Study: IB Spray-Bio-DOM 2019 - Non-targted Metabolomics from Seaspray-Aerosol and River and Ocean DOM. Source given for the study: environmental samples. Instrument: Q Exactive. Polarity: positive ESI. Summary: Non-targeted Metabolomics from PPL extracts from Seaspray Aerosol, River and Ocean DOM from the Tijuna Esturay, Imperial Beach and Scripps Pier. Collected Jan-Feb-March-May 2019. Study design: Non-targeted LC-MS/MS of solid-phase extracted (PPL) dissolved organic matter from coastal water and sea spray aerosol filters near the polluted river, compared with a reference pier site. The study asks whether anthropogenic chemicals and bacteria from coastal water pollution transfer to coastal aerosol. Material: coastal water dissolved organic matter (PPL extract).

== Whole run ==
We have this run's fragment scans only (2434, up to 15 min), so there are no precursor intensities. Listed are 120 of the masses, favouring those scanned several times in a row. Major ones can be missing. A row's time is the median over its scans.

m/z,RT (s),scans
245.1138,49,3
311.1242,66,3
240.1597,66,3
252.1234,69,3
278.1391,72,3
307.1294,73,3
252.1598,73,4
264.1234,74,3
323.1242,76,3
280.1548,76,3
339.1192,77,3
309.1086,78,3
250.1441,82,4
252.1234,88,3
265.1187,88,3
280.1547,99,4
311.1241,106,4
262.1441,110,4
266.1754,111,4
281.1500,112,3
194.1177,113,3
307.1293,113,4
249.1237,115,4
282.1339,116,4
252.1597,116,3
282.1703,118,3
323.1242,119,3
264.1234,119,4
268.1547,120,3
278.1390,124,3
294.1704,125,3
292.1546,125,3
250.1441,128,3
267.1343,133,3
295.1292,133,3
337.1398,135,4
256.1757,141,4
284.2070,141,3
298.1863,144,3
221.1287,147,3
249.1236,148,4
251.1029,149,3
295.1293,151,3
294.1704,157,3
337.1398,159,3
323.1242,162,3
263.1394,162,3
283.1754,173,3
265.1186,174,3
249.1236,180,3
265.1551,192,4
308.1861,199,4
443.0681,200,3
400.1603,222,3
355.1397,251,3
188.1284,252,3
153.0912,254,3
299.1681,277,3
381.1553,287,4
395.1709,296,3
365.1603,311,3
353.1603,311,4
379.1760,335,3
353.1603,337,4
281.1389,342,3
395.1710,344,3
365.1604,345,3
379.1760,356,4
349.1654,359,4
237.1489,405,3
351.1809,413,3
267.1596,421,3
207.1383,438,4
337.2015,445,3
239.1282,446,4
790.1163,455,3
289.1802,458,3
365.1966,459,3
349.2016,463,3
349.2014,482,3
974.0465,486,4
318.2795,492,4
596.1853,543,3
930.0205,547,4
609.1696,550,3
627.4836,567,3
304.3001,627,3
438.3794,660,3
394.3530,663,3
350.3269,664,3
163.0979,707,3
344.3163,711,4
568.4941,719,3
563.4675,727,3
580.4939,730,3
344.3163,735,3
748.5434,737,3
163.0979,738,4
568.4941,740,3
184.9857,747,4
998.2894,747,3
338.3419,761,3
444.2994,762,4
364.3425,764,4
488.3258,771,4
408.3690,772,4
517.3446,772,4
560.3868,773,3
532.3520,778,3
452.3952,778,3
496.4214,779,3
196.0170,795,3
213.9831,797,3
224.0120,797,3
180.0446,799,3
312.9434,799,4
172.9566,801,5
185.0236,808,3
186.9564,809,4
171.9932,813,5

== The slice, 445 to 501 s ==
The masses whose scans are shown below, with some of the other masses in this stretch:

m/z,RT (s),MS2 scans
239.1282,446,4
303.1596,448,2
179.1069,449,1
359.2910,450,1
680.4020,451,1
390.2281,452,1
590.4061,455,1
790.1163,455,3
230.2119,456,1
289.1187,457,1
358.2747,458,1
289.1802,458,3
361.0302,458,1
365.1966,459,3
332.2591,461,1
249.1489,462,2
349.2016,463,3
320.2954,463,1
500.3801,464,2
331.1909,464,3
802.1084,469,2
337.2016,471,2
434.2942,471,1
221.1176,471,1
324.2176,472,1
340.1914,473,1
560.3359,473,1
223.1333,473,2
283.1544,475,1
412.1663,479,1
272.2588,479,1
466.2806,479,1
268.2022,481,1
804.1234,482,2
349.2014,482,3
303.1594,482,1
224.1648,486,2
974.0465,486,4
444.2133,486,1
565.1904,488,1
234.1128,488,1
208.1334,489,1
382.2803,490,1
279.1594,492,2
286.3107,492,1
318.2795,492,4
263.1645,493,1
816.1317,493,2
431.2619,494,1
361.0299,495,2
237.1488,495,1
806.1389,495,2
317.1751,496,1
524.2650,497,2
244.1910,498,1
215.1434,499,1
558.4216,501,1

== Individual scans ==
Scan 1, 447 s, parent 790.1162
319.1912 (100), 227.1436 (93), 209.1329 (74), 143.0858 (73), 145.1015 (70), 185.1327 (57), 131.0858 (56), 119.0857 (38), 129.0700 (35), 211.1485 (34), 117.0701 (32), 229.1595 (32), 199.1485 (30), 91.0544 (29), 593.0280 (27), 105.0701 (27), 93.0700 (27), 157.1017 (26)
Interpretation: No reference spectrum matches. No confident formula. Low-mass fragments fit 157.1017 C12H13+, 145.1015 C11H13+, 143.0858 C11H11+, 131.0858 C10H11+, 129.0700 C10H9+, 119.0857 C9H11+, 117.0701 C9H9+, 105.0701 C8H9+, 93.0700 C7H9+, 91.0544 C7H7+. Possible markers: 91.0544 (benzyl or tropylium).

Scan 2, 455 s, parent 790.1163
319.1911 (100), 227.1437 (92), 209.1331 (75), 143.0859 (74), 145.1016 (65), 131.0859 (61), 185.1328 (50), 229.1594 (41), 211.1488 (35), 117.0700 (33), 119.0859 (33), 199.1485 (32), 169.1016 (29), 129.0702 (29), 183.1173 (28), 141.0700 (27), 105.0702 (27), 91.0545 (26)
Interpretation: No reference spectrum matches. No confident formula. Low-mass fragments fit 169.1016 C13H13+, 145.1016 C11H13+, 143.0859 C11H11+, 141.0700 C11H9+, 131.0859 C10H11+, 129.0702 C10H9+, 119.0859 C9H11+, 117.0700 C9H9+, 105.0702 C8H9+, 91.0545 C7H7+. Possible markers: 91.0545 (benzyl or tropylium).

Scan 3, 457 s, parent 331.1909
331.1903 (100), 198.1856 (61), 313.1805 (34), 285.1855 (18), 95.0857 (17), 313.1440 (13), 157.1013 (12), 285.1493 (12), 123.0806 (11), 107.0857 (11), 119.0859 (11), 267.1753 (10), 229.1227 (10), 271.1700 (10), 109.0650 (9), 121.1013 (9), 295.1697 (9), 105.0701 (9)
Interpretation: Composition C20H27O4+; not identified further.
Annotated peaks: m/z 95.0857 C7H11+; m/z 105.0701 C8H9+; m/z 107.0857 C8H11+; m/z 109.0650 C7H9O+; m/z 119.0859 C9H11+; m/z 121.1013 C9H13+; m/z 123.0806 C8H11O+; m/z 157.1013 C12H13+; m/z 229.1227 C15H17O2+; m/z 267.1753 C19H23O+ loss of CH2O2 + H2O; m/z 271.1700 C18H23O2+ loss of C2H4O2; m/z 285.1493 C18H21O3+ loss of C2H6O; m/z 285.1855 C19H25O2+ loss of CH2O2; m/z 295.1697 C20H23O2+ loss of 2 H2O; m/z 313.1805 C20H25O3+ loss of H2O; m/z 331.1903 precursor

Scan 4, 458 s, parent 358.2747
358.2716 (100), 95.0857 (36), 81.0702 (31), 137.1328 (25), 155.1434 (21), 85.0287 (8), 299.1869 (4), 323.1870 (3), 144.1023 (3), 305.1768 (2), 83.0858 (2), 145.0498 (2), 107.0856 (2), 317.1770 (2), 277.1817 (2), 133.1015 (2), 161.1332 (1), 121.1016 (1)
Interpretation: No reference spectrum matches. Tentative formulas, best first: C23H36NO2+ 0.84. The first would be C23H35NO2 as [M+H]+. Assuming C23H36NO2+: assigned ions: 161.1332 C12H17+, 155.1434 C10H19O+, 144.1023 C7H14NO2+, 137.1328 C10H17+, 133.1015 C10H13+, 121.1016 C9H13+, 107.0856 C8H11+, 95.0857 C7H11+, 85.0287 C4H5O2+, 83.0858 C6H11+, 81.0702 C6H9+.

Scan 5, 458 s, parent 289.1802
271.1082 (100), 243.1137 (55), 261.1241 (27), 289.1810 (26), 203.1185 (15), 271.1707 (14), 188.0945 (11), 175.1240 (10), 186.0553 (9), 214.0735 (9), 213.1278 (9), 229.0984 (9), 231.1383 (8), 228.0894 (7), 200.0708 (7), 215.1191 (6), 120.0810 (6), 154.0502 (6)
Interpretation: Tentative composition C18H25O3+.

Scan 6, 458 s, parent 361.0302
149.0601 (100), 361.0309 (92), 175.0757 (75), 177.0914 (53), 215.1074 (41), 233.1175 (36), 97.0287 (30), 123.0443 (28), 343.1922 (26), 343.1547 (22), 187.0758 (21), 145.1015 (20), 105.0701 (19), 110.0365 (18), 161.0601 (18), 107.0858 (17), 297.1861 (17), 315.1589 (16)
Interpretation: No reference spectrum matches. Tentative formulas, best first: C15H14BrN4O2+ 0.19. Low-mass fragments fit 145.1015 C11H13+, 123.0443 C7H7O2+, 107.0858 C8H11+, 105.0701 C8H9+, 97.0287 C5H5O2+.

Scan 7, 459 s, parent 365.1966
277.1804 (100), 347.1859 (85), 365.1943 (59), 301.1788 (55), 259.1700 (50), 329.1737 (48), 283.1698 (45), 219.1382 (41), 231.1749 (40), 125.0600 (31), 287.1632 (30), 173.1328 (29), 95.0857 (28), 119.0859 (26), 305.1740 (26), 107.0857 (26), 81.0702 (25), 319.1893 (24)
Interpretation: Ion C20H29O6+, likely [M+H]+ of C20H28O6; structure open.
Annotated peaks: m/z 81.0702 C6H9+; m/z 95.0857 C7H11+; m/z 107.0857 C8H11+; m/z 119.0859 C9H11+; m/z 125.0600 C7H9O2+; m/z 173.1328 C13H17+; m/z 219.1382 C14H19O2+; m/z 231.1749 C16H23O+; m/z 259.1700 C17H23O2+; m/z 277.1804 C17H25O3+ loss of C3H4O3; m/z 283.1698 C19H23O2+; m/z 347.1859 C20H27O5+ loss of H2O; m/z 365.1943 precursor

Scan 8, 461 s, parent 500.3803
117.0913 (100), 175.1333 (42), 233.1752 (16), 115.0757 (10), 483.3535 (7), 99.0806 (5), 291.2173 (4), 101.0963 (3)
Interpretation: [M+NH4]+ of C24H50O9, probably PPG (8), CC(O)COC(C)COC(C)COC(C)COC(C)COC(C)COC(C)COC(C)CO. Class: Organooxygen compounds.
Annotated peaks: m/z 99.0806 C6H11O+; m/z 115.0757 C6H11O2+; m/z 117.0913 C6H13O2+; m/z 175.1333 C9H19O3+; m/z 233.1752 C12H25O4+; m/z 483.3535 C24H51O9+ loss of NH3
Structure candidates for C24H50O9 [M+NH4]+, most likely first: PPG (8), CC(O)COC(C)COC(C)COC(C)COC(C)COC(C)COC(C)COC(C)CO, p=0.77; OCCCOCCCOCCCOCCCOCCCOCCCOCCCOCCCO, p=0.05; CC(O)COC(C)COC(C)COC(C)COCC(C)OCC(C)OCC(C)OCC(C)O, p=0.04; none of these, p=0.14

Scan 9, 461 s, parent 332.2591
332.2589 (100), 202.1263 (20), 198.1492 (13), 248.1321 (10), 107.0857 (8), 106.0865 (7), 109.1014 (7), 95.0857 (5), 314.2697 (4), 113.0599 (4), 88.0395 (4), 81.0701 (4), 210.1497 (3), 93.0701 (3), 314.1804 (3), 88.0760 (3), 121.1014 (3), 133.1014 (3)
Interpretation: Tentative composition C21H34NO2+.
Annotated peaks: m/z 81.0701 C6H9+; m/z 88.0395 C3H6NO2+; m/z 88.0760 C4H10NO+; m/z 93.0701 C7H9+; m/z 95.0857 C7H11+; m/z 106.0865 C4H12NO2+; m/z 107.0857 C8H11+; m/z 109.1014 C8H13+; m/z 113.0599 C6H9O2+; m/z 121.1014 C9H13+; m/z 133.1014 C10H13+; m/z 198.1492 C11H20NO2+; m/z 210.1497 C12H20NO2+; m/z 332.2589 precursor

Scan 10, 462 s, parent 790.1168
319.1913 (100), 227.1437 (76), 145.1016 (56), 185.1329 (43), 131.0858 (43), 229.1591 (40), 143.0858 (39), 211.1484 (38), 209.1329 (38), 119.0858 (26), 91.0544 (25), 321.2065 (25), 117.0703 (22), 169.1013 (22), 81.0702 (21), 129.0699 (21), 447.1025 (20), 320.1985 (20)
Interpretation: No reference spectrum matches. No confident formula. Low-mass fragments fit 169.1013 C13H13+, 145.1016 C11H13+, 143.0858 C11H11+, 131.0858 C10H11+, 129.0699 C10H9+, 119.0858 C9H11+, 117.0703 C9H9+, 91.0544 C7H7+, 81.0702 C6H9+. Possible markers: 91.0544 (benzyl or tropylium).

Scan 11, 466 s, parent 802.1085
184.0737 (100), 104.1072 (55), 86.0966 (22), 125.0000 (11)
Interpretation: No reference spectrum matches. No confident formula. Low-mass fragments fit 104.1072 C5H14NO+, 86.0966 C5H12N+. Possible markers: 104.1072 (choline).

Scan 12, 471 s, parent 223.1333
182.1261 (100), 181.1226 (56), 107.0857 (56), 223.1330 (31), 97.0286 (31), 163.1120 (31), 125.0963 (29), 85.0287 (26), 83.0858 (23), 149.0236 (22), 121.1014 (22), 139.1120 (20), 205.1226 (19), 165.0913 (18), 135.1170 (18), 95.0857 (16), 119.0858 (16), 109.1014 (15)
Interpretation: Composition C13H19O3+; not identified further.
Annotated peaks: m/z 83.0858 C6H11+; m/z 85.0287 C4H5O2+; m/z 95.0857 C7H11+; m/z 97.0286 C5H5O2+; m/z 107.0857 C8H11+; m/z 109.1014 C8H13+; m/z 119.0858 C9H11+; m/z 121.1014 C9H13+; m/z 125.0963 C8H13O+ loss of C5H6O2; m/z 135.1170 C10H15+ loss of C3H4O3; m/z 139.1120 C9H15O+ loss of C4H4O2; m/z 163.1120 C11H15O+ loss of C2H4O2; m/z 165.0913 C10H13O2+ loss of C3H6O; m/z 181.1226 C11H17O2+ loss of C2H2O; m/z 205.1226 C13H17O2+ loss of H2O; m/z 223.1330 precursor

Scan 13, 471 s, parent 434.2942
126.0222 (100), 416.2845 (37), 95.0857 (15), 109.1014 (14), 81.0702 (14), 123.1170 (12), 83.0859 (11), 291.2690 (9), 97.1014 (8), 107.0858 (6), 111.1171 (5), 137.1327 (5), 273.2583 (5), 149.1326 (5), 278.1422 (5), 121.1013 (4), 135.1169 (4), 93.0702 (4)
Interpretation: A weak lead: FA 20:1;O amide of taurine, C22H43NO5S, [M+H]+.
Annotated peaks: m/z 81.0702 C6H9+; m/z 83.0859 C6H11+; m/z 93.0702 C7H9+; m/z 95.0857 C7H11+; m/z 97.1014 C7H13+; m/z 107.0858 C8H11+; m/z 109.1014 C8H13+; m/z 111.1171 C8H15+; m/z 121.1013 C9H13+; m/z 123.1170 C9H15+; m/z 126.0222 C2H8NO3S+; m/z 135.1169 C10H15+; m/z 137.1327 C10H17+; m/z 149.1326 C11H17+; m/z 273.2583 C20H33+; m/z 278.1422 C12H24NO4S+; m/z 291.2690 C20H35O+; m/z 416.2845 C22H42NO4S+ loss of H2O

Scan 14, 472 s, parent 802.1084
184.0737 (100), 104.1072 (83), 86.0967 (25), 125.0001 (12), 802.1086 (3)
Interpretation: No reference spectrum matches. No confident formula. Low-mass fragments fit 104.1072 C5H14NO+, 86.0967 C5H12N+. Possible markers: 104.1072 (choline).

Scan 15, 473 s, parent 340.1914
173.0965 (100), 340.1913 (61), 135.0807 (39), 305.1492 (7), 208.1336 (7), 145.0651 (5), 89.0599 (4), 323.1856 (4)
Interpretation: Tentatively C#CCOc1ccc(C(C)(C)c2ccc(OCC3CO3)cc2)cc1 or a related isomer (C21H22O3, [M+NH4]+). Class: Benzene and substituted derivatives.
Annotated peaks: m/z 135.0807 C9H11O+; m/z 145.0651 C10H9O+; m/z 173.0965 C12H13O+; m/z 208.1336 C12H18NO2+; m/z 340.1913 precursor
Structure candidates for C21H22O3 [M+NH4]+, most likely first: C#CCOc1ccc(C(C)(C)c2ccc(OCC3CO3)cc2)cc1, p=0.15; none of these, p=0.85

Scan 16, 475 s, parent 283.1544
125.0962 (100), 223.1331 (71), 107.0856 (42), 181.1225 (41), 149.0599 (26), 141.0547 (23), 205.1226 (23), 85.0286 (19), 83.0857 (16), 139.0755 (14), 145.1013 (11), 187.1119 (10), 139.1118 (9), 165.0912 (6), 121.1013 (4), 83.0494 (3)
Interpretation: Ion C15H23O5+, likely [M+H]+ of C15H22O5; structure open.
Annotated peaks: m/z 83.0857 C6H11+; m/z 85.0286 C4H5O2+; m/z 107.0856 C8H11+; m/z 121.1013 C9H13+; m/z 125.0962 C8H13O+; m/z 139.0755 C8H11O2+; m/z 139.1118 C9H15O+; m/z 141.0547 C7H9O3+; m/z 145.1013 C11H13+; m/z 149.0599 C9H9O2+; m/z 165.0912 C10H13O2+; m/z 181.1225 C11H17O2+; m/z 187.1119 C13H15O+; m/z 205.1226 C13H17O2+ loss of C2H6O3; m/z 223.1331 C13H19O3+ loss of C2H4O2

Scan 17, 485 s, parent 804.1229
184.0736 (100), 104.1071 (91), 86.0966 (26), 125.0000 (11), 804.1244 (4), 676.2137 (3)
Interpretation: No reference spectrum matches. No confident formula. Low-mass fragments fit 104.1071 C5H14NO+, 86.0966 C5H12N+. Possible markers: 104.1071 (choline).

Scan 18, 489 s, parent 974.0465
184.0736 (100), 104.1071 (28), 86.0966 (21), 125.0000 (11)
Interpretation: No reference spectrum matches. No confident formula. Low-mass fragments fit 104.1071 C5H14NO+, 86.0966 C5H12N+. Possible markers: 104.1071 (choline).

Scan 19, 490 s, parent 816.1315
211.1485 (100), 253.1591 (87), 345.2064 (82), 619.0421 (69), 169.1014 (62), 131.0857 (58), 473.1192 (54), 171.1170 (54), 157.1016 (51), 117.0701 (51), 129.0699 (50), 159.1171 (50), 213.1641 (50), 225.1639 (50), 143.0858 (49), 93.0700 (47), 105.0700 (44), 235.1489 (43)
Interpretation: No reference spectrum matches. No confident formula. Low-mass fragments fit 171.1170 C13H15+, 169.1014 C13H13+, 159.1171 C12H15+, 157.1016 C12H13+, 143.0858 C11H11+, 131.0857 C10H11+, 129.0699 C10H9+, 117.0701 C9H9+, 105.0700 C8H9+, 93.0700 C7H9+.

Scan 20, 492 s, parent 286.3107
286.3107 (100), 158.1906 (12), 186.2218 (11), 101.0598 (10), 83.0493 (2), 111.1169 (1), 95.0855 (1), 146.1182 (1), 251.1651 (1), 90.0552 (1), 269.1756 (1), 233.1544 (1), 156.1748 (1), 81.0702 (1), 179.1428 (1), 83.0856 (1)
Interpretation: Ion C18H40NO+, likely [M]+ of C18H40NO; structure open.
Annotated peaks: m/z 81.0702 C6H9+; m/z 83.0856 C6H11+; m/z 95.0855 C7H11+; m/z 111.1169 C8H15+; m/z 156.1748 C10H22N+; m/z 158.1906 C10H24N+; m/z 186.2218 C12H28N+; m/z 286.3107 precursor
Structure candidates for C18H40NO [M]+, most likely first: CCCCCCCC[N+](C)(C)CCCCCCCCO (in silico), p=0.16; none of these, p=0.84

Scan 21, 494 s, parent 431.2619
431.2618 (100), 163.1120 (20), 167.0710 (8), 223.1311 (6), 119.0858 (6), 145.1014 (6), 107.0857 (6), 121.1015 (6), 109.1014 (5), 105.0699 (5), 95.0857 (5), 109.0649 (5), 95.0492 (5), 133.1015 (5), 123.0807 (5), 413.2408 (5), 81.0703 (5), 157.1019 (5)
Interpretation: Ion C20H40NaO8+, likely [M+Na]+ of C20H40O8; structure open. Another ion of the same compound would help confirm this.
Annotated peaks: m/z 81.0703 C6H9+; m/z 95.0492 C6H7O+; m/z 95.0857 C7H11+; m/z 105.0699 C8H9+; m/z 107.0857 C8H11+; m/z 109.0649 C7H9O+; m/z 109.1014 C8H13+; m/z 119.0858 C9H11+; m/z 121.1015 C9H13+; m/z 123.0807 C8H11O+; m/z 133.1015 C10H13+; m/z 145.1014 C11H13+; m/z 157.1019 C12H13+; m/z 163.1120 C11H15O+; m/z 167.0710 C9H11O3+; m/z 223.1311 C11H20NaO3+; m/z 431.2618 precursor

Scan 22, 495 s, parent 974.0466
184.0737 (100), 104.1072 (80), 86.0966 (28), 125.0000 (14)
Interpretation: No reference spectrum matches. No confident formula. Low-mass fragments fit 104.1072 C5H14NO+, 86.0966 C5H12N+. Possible markers: 104.1072 (choline).

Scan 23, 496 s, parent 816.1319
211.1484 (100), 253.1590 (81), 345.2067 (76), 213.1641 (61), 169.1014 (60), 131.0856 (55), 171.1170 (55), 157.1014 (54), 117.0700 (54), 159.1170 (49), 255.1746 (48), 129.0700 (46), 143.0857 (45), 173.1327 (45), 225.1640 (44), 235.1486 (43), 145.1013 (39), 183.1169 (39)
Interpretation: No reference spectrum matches. No confident formula. Low-mass fragments fit 173.1327 C13H17+, 171.1170 C13H15+, 169.1014 C13H13+, 159.1170 C12H15+, 157.1014 C12H13+, 145.1013 C11H13+, 143.0857 C11H11+, 131.0856 C10H11+, 129.0700 C10H9+, 117.0700 C9H9+.

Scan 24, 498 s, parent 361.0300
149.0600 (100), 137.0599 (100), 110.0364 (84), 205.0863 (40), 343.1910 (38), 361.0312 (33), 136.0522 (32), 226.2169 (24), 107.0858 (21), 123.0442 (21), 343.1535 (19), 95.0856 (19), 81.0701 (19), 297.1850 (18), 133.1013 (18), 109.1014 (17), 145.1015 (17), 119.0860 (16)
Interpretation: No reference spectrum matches. No confident formula. Low-mass fragments fit 145.1015 C11H13+, 137.0599 C8H9O2+, 133.1013 C10H13+, 123.0442 C7H7O2+, 119.0860 C9H11+, 109.1014 C8H13+, 107.0858 C8H11+, 95.0856 C7H11+, 81.0701 C6H9+.

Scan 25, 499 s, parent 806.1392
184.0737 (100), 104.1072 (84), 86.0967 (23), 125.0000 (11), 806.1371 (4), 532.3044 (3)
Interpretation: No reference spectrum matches. No confident formula. Low-mass fragments fit 104.1072 C5H14NO+, 86.0967 C5H12N+. Possible markers: 104.1072 (choline).

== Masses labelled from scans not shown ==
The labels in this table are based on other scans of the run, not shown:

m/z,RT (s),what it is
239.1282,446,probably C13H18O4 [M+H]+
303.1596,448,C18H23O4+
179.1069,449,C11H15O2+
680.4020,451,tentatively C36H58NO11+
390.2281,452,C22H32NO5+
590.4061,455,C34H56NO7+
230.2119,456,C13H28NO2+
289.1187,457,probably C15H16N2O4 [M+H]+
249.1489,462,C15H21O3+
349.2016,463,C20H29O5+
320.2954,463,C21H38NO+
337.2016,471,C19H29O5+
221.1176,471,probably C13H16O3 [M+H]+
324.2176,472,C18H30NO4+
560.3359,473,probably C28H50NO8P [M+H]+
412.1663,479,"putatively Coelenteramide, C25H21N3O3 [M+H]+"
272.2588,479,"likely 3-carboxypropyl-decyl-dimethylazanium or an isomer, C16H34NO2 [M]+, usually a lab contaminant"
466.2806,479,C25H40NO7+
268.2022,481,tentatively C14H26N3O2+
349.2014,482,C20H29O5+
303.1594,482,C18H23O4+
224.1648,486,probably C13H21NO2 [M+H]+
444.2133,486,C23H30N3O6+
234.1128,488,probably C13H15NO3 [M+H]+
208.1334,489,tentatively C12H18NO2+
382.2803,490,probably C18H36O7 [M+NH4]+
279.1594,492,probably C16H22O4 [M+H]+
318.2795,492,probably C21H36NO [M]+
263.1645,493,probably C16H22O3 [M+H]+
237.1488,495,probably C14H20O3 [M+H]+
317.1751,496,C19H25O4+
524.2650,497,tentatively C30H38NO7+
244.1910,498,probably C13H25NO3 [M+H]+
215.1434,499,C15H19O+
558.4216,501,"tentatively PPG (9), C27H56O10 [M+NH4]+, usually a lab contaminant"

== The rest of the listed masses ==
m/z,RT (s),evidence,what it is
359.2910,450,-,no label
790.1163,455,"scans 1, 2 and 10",no label
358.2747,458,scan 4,no label
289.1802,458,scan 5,tentatively C18H25O3+
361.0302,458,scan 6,no label
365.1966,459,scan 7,probably C20H28O6 [M+H]+
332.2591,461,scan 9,tentatively C21H34NO2+
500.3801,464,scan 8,"likely PPG (8), C24H50O9 [M+NH4]+, usually a lab contaminant"
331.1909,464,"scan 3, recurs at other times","C20H27O4+ (perhaps background, or a peak's tail)"
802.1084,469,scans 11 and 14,no label
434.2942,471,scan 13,"tentatively FA 20:1;O amide of taurine, C22H43NO5S [M+H]+"
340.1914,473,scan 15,"tentatively C#CCOc1ccc(C(C)(C)c2ccc(OCC3CO3)cc2)cc1 or an isomer, C21H22O3 [M+NH4]+"
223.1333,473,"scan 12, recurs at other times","C13H19O3+ (perhaps background, or a peak's tail)"
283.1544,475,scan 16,probably C15H22O5 [M+H]+
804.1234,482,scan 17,no label
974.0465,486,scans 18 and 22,no label
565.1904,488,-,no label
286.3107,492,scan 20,probably C18H40NO [M]+
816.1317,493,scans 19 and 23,no label
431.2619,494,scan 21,probably C20H40O8 [M+Na]+
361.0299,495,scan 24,no label
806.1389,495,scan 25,no label